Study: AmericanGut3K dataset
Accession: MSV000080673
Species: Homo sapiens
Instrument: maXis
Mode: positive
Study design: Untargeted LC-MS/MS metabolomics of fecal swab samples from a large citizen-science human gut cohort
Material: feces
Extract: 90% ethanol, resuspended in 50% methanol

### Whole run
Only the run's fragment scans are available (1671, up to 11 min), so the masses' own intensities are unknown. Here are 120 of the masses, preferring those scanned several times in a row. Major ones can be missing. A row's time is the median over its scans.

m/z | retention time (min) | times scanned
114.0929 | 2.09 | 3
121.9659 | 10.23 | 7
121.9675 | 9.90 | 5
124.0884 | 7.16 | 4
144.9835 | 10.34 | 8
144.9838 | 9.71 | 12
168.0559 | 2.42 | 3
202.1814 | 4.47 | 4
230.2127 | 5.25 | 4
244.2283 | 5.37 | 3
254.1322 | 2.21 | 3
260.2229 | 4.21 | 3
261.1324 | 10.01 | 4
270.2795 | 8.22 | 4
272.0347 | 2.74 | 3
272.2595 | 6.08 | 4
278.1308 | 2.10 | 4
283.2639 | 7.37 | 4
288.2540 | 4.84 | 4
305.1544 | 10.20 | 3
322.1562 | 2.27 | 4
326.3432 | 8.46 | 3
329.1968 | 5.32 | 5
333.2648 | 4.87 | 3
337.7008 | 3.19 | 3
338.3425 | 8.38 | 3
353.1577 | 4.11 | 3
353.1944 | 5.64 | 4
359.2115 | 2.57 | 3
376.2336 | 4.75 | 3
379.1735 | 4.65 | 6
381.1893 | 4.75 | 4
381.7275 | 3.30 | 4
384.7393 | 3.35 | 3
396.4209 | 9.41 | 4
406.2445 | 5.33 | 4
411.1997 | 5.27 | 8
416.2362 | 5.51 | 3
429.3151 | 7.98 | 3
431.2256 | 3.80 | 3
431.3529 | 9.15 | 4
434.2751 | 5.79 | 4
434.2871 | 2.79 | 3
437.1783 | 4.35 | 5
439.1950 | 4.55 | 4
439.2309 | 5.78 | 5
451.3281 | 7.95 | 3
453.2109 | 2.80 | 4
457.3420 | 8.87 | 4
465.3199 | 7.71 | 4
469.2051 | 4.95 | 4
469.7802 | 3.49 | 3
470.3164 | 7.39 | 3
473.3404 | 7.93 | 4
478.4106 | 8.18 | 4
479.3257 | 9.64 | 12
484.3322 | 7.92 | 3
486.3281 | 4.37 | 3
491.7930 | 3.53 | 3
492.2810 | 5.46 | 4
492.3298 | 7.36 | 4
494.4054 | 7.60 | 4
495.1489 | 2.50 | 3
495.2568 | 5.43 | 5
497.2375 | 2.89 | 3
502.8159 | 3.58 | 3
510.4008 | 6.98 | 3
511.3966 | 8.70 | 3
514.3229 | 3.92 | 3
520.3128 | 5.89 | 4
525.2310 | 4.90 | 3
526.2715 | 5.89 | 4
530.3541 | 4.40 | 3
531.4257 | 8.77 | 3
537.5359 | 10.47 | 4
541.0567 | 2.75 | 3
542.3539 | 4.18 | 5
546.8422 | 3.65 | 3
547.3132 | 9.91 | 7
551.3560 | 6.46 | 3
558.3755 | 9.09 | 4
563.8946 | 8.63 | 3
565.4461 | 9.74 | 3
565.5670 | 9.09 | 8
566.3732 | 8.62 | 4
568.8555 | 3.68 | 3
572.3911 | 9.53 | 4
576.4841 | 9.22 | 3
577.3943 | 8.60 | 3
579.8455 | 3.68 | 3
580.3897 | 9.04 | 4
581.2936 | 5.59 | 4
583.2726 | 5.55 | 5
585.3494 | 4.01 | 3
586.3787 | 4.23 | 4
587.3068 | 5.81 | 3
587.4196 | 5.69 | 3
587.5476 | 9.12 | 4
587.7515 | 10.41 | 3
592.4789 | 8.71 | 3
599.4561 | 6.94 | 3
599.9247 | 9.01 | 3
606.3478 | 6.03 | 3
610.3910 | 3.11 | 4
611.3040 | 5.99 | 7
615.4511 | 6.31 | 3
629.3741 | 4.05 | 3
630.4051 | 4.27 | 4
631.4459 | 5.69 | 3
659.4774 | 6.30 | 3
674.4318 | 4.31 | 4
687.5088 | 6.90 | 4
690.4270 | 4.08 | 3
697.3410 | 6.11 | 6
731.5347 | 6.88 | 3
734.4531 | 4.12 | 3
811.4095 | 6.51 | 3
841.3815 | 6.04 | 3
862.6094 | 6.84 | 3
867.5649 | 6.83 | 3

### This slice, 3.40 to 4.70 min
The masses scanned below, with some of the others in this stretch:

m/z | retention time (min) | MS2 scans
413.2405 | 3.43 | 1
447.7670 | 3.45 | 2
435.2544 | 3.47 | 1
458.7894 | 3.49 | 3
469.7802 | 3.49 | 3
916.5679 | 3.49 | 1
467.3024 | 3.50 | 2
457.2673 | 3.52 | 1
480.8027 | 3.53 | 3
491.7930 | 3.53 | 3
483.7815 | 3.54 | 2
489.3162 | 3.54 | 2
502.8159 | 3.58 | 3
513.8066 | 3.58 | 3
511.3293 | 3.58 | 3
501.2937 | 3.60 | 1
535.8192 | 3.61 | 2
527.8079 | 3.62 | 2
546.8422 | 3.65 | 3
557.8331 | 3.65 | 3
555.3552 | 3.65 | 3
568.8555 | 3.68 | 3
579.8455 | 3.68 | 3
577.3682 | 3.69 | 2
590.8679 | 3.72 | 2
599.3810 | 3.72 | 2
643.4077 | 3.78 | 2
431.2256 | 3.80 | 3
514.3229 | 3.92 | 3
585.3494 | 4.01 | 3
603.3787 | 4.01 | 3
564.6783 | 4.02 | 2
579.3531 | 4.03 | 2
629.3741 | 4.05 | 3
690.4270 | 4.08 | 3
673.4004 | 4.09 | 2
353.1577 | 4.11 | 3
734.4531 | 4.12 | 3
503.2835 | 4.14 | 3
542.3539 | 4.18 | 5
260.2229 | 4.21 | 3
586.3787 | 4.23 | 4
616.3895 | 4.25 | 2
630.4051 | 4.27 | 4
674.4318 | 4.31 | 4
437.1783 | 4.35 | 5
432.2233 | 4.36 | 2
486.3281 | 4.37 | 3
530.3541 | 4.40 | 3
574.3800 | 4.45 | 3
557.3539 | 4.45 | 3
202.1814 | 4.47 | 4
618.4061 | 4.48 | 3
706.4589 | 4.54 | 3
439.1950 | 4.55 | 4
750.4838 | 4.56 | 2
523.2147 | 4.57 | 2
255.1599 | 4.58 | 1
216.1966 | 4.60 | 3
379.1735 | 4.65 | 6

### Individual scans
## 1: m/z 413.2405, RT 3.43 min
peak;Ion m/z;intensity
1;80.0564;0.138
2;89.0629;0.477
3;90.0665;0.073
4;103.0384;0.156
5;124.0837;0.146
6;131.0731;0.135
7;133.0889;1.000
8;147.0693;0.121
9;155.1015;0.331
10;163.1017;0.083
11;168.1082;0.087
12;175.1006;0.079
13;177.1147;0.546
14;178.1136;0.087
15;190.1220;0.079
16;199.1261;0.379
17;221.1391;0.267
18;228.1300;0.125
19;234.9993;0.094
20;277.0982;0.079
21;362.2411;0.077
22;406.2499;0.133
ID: Probably not a sample metabolite as such: magnesium adduct ion, MgC15H39N3O6S+. (p = 0.61)

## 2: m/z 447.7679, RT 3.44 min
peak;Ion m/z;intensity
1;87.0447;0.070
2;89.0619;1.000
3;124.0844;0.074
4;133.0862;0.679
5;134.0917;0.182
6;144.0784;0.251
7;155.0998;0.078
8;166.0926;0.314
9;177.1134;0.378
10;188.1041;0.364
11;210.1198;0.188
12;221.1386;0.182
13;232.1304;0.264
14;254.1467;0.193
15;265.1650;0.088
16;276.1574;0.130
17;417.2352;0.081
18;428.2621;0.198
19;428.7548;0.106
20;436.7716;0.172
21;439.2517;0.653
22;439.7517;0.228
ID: By mass alone: 87.0447 C4H7O2+. No confident formula. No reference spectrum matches.

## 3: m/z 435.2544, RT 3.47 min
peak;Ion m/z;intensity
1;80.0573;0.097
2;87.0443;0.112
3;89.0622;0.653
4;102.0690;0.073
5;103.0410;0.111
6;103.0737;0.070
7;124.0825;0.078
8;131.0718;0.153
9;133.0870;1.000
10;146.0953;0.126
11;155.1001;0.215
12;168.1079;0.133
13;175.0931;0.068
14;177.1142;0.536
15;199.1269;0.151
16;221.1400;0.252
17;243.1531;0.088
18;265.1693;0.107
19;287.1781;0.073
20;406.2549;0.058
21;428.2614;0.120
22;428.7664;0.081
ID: By mass alone: 146.0953 C10H12N+, 87.0443 C4H7O2+. No confident formula. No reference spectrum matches.

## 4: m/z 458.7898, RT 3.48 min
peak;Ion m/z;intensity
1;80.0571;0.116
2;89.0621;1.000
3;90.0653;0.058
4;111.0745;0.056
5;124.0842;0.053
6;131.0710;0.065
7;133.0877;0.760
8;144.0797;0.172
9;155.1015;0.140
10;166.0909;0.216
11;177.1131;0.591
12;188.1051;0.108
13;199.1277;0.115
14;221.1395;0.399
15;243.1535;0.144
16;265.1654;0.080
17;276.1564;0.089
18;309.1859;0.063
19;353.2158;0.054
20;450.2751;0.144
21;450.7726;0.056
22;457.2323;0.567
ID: By mass alone: 144.0797 C10H10N+, 131.0710 C6H11O3+. No confident formula. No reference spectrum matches.

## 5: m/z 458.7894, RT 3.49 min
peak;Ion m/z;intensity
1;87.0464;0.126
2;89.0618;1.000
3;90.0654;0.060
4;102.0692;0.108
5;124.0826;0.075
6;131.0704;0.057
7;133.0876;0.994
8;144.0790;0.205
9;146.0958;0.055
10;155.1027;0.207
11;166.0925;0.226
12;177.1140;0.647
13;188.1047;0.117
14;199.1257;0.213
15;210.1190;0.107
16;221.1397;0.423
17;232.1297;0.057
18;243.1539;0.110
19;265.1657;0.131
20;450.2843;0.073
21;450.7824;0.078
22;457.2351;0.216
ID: By mass alone: 146.0958 C10H12N+, 131.0704 C6H11O3+. No confident formula. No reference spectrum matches.

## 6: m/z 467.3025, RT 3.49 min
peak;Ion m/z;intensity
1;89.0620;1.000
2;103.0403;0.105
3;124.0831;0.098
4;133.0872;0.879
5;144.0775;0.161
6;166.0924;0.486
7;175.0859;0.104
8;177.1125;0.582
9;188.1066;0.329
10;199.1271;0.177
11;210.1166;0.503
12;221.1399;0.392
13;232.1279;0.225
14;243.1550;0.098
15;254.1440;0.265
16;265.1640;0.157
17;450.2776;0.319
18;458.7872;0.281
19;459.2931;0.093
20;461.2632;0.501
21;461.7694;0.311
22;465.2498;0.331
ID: Tentative composition C26H43O7+. A better scan would help confirm this. Much of the strong signal is not assigned to this ion.

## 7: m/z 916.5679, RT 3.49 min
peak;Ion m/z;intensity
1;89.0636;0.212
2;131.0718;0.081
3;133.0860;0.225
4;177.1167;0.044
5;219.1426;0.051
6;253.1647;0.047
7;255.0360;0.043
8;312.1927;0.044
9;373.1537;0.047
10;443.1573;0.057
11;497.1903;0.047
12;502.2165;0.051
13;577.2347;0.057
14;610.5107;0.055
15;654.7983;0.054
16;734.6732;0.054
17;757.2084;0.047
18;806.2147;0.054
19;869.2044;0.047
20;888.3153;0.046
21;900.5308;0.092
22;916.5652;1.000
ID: Tentative composition C40H86NO21+.

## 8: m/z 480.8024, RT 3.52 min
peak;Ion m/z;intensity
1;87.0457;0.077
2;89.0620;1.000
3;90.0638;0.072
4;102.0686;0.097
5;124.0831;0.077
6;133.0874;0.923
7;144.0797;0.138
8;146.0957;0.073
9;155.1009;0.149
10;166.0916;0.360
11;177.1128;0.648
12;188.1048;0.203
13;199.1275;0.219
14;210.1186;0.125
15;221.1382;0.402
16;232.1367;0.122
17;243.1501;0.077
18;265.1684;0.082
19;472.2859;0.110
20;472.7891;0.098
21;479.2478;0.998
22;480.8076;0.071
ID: By mass alone: 146.0957 C10H12N+, 144.0797 C10H10N+. No confident formula. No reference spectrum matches.

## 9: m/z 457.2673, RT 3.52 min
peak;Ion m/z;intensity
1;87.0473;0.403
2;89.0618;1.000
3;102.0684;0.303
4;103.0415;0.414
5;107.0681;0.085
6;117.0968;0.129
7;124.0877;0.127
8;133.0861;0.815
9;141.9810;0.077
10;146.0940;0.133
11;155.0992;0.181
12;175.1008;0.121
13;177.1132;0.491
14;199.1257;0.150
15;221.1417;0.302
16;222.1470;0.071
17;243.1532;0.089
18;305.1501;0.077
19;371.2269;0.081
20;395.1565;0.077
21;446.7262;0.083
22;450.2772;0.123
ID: No confident formula. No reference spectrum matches.

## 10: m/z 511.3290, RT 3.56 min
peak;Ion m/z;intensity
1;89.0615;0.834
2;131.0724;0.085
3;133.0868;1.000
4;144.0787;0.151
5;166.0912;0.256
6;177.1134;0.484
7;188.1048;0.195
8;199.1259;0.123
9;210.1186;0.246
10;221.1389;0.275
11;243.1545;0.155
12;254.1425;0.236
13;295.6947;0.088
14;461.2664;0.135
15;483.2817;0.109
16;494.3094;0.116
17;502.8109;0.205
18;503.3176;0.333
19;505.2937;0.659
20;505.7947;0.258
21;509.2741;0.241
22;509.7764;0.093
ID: Tentative composition C28H47O8+. A better scan would help confirm this. Much of the strong signal is not assigned to this ion.

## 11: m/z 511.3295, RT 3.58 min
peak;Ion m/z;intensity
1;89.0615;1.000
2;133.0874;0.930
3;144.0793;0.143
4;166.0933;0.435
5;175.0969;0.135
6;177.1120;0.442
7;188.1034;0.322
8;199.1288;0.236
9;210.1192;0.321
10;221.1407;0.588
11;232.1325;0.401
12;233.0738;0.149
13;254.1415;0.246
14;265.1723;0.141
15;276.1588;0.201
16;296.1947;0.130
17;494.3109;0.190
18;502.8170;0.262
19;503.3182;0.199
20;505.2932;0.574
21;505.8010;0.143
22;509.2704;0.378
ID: Tentative composition C28H47O8+. A better scan would help confirm this. Much of the strong signal is not assigned to this ion.

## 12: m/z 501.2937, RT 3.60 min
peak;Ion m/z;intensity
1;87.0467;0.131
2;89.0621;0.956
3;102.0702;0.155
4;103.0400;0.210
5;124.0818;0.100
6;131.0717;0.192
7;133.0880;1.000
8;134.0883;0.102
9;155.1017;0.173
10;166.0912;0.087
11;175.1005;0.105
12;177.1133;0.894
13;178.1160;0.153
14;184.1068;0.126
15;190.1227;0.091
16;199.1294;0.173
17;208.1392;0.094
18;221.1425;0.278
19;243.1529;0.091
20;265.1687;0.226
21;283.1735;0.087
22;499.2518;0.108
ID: Tentative composition C22H45O12+. A better scan would help confirm this. Much of the strong signal is not assigned to this ion.

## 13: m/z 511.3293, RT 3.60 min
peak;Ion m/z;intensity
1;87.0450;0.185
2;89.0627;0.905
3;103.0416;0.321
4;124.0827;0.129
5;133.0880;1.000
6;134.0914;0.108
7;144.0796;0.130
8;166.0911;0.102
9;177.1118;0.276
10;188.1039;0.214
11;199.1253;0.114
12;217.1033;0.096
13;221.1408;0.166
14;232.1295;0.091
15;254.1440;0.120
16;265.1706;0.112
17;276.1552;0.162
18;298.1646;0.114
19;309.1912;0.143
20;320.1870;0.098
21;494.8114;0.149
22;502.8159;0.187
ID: Tentative composition C28H47O8+. A better scan would help confirm this. Much of the strong signal is not assigned to this ion.

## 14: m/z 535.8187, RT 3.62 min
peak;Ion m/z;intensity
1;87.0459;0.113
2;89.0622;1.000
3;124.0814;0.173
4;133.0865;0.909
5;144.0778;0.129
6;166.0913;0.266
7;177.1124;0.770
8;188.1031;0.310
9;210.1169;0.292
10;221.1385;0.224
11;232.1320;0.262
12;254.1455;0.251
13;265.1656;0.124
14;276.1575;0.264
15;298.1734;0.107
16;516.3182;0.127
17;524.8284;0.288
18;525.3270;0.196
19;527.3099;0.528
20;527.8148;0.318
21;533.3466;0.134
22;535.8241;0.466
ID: No confident formula. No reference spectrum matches.

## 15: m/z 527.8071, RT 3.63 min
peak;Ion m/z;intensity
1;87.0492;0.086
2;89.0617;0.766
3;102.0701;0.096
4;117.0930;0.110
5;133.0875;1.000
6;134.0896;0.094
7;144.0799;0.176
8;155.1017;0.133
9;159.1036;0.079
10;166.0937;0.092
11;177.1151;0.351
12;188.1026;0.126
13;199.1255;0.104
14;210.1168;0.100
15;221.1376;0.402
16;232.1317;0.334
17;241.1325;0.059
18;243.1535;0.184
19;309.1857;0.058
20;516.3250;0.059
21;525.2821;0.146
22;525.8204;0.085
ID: By mass alone: 144.0799 C10H10N+. No confident formula. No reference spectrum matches.

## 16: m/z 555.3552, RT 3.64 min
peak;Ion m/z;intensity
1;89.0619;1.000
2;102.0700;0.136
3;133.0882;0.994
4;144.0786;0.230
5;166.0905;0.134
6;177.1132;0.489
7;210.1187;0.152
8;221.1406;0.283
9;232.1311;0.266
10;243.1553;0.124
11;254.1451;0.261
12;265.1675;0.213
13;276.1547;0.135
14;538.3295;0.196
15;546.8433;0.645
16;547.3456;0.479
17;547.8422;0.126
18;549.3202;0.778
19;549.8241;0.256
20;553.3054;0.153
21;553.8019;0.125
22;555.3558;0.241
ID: Tentative composition C30H51O9+. A better scan would help confirm this. Much of the strong signal is not assigned to this ion.

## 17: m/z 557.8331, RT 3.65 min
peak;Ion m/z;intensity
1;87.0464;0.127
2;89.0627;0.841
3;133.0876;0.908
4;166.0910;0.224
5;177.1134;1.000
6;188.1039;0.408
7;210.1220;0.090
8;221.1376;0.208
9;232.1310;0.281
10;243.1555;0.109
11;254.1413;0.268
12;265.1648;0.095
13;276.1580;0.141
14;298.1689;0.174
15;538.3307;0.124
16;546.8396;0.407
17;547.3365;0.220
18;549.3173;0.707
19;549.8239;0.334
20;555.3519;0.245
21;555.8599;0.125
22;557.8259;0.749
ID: No confident formula. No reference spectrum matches.

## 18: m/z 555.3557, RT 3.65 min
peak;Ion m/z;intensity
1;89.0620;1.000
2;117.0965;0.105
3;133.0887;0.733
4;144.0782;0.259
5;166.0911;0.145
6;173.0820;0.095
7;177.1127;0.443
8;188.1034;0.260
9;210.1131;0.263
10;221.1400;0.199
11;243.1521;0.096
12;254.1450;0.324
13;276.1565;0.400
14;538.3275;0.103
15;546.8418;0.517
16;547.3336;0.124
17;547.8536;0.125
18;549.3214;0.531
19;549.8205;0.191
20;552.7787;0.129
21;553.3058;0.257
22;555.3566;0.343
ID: Tentative composition C30H51O9+. A better scan would help confirm this. Much of the strong signal is not assigned to this ion.

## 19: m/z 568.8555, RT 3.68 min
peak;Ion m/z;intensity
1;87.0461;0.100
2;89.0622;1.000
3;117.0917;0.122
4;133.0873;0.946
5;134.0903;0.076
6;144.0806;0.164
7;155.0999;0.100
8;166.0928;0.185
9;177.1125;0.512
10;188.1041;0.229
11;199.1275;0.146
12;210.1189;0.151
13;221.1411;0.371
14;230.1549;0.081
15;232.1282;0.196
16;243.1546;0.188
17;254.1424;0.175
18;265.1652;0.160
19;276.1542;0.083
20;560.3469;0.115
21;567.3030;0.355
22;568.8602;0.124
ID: By mass alone: 144.0806 C10H10N+, 117.0917 C6H13O2+. No confident formula. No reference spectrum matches.

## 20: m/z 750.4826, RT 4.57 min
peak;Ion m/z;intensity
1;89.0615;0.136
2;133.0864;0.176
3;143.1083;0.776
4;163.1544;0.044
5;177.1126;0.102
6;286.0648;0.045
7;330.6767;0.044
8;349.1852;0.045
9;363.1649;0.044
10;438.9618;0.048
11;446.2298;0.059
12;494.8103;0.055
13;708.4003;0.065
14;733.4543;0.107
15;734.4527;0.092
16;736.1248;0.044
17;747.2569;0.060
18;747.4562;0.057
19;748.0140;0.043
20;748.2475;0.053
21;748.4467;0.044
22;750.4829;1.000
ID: Tentative composition C34H72NO16+. A better scan would help confirm this.

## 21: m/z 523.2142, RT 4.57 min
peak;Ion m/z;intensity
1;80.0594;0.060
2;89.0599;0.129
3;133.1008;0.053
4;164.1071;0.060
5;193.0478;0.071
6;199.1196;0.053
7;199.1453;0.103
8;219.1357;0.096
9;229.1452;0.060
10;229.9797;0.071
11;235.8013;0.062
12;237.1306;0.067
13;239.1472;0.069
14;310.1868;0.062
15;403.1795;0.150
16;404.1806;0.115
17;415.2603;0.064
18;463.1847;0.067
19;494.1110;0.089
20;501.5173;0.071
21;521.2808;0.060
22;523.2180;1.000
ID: By mass alone: 164.1071 C10H14NO+, 89.0599 C4H9O2+. No confident formula. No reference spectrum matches.

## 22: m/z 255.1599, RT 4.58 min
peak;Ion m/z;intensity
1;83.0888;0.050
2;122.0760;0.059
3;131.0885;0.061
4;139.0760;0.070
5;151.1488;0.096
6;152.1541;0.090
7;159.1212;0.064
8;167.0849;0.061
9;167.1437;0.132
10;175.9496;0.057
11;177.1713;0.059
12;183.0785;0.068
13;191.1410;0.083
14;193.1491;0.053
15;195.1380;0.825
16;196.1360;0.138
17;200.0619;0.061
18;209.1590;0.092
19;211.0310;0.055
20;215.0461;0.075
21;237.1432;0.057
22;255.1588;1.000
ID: C14H23O4+; most likely C14H22O4 as [M+H]+. No structure assigned. A better scan would help confirm this. (p = 0.85).
Assigned peaks: m/z 255.1588 C14H23O4+ (precursor) | m/z 195.1380 C12H19O2+ | m/z 167.1437 C11H19O+ | m/z 167.0849 C13H11+ | m/z 151.1488 C11H19+ | m/z 139.0760 C8H11O2+

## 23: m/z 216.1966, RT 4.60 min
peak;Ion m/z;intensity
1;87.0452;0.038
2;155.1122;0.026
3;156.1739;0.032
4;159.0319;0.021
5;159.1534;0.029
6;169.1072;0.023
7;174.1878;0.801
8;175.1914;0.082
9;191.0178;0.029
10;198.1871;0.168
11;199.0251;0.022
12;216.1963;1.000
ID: Composition C12H26NO2+; not identified further. A better scan would help confirm this.

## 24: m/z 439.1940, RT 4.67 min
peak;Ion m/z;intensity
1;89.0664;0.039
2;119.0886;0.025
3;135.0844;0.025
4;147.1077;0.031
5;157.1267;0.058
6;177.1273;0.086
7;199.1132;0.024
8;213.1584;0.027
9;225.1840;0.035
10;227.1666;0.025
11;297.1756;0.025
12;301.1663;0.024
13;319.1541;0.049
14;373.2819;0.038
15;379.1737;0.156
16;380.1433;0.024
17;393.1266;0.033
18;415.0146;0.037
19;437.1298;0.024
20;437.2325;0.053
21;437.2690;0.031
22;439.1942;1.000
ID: Tentative composition C20H32NaO9+. A better scan would help confirm this.

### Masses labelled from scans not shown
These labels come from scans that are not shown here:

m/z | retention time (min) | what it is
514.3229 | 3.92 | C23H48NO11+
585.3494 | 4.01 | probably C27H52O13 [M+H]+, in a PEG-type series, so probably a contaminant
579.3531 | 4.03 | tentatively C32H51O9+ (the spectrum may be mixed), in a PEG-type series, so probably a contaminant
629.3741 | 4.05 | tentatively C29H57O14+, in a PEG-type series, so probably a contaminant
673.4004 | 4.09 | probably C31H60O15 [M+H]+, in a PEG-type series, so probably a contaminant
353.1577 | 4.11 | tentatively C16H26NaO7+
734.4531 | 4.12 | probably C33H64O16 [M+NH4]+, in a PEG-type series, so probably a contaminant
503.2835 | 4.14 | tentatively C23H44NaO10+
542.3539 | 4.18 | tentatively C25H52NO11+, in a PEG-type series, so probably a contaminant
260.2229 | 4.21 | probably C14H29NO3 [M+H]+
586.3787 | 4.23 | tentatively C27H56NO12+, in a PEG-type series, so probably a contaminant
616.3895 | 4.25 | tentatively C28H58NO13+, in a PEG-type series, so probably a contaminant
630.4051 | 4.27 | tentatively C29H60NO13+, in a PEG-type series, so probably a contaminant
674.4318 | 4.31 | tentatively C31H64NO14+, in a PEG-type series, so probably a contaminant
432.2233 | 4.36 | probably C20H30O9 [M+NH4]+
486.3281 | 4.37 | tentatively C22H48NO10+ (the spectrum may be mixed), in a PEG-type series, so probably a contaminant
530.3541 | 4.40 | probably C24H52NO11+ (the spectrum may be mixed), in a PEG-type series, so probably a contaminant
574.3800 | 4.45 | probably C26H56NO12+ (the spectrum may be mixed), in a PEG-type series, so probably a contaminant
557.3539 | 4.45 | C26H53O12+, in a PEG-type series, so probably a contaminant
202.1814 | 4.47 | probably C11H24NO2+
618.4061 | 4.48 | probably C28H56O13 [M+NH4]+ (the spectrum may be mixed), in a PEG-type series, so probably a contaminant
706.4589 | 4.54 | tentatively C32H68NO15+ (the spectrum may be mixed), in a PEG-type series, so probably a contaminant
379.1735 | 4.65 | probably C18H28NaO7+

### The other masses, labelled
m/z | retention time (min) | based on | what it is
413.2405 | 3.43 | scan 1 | probably a magnesium adduct ion, in a PEG-type series, so probably a contaminant
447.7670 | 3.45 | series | probably a PEG-type polymer or detergent, one of a series 44.026 Da apart in neutral mass
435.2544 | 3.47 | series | probably a PEG-type polymer or detergent, one of a series 44.026 Da apart in neutral mass
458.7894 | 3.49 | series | probably a PEG-type polymer or detergent, one of a series 44.026 Da apart in neutral mass
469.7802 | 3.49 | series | probably a PEG-type polymer or detergent, one of a series 44.026 Da apart in neutral mass
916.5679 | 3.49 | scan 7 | tentatively C40H86NO21+
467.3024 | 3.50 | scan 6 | tentatively C26H43O7+ (the spectrum may be mixed), in a PEG-type series, so probably a contaminant
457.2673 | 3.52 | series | probably a PEG-type polymer or detergent, one of a series 44.026 Da apart in neutral mass
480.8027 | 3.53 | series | probably a PEG-type polymer or detergent, one of a series 44.026 Da apart in neutral mass
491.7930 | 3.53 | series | probably a PEG-type polymer or detergent, one of a series 44.026 Da apart in neutral mass
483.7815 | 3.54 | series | probably a PEG-type polymer or detergent, one of a series 44.026 Da apart in neutral mass
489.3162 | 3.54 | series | probably a PEG-type polymer or detergent, one of a series 44.026 Da apart in neutral mass
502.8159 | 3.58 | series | probably a PEG-type polymer or detergent, one of a series 44.026 Da apart in neutral mass
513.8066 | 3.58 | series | probably a PEG-type polymer or detergent, one of a series 44.026 Da apart in neutral mass
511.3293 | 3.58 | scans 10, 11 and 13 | tentatively C28H47O8+ (the spectrum may be mixed), in a PEG-type series, so probably a contaminant
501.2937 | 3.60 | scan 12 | tentatively C22H45O12+ (the spectrum may be mixed)
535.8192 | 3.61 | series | probably a PEG-type polymer or detergent, one of a series 44.026 Da apart in neutral mass
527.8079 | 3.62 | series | probably a PEG-type polymer or detergent, one of a series 44.026 Da apart in neutral mass
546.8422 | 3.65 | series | probably a PEG-type polymer or detergent, one of a series 44.026 Da apart in neutral mass
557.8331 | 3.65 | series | probably a PEG-type polymer or detergent, one of a series 44.026 Da apart in neutral mass
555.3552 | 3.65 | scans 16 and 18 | tentatively C30H51O9+ (the spectrum may be mixed), in a PEG-type series, so probably a contaminant
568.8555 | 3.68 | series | probably a PEG-type polymer or detergent, one of a series 44.026 Da apart in neutral mass
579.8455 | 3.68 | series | probably a PEG-type polymer or detergent, one of a series 44.026 Da apart in neutral mass
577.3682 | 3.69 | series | probably a PEG-type polymer or detergent, one of a series 44.026 Da apart in neutral mass
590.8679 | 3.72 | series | probably a PEG-type polymer or detergent, one of a series 44.026 Da apart in neutral mass
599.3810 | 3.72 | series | probably a PEG-type polymer or detergent, one of a series 44.026 Da apart in neutral mass
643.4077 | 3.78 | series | probably a PEG-type polymer or detergent, one of a series 44.026 Da apart in neutral mass
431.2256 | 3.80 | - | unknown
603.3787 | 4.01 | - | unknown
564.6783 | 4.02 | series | probably a PEG-type polymer or detergent, one of a series 44.026 Da apart in neutral mass
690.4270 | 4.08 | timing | probably [M+NH4]+ of the molecule that gives 673.4004 (C31H60O15), in a PEG-type series, so probably a contaminant
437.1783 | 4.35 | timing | probably [M+Na]+ of the molecule that gives 432.2233 (C20H30O9)
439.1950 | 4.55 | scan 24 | tentatively C20H32NaO9+
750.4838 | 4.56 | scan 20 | tentatively C34H72NO16+, in a PEG-type series, so probably a contaminant
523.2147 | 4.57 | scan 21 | unknown
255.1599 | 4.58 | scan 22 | probably C14H22O4 [M+H]+
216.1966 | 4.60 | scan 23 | probably C12H26NO2+

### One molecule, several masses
- At 4.09 min, 2 masses probably come from one molecule, C31H60O15, in a PEG-type series, so probably a contaminant: 673.4004 [M+H]+ and 690.4270 [M+NH4]+.
- At 4.36 min, 2 masses probably come from one molecule, C20H30O9: 432.2233 [M+NH4]+ and 437.1783 [M+Na]+.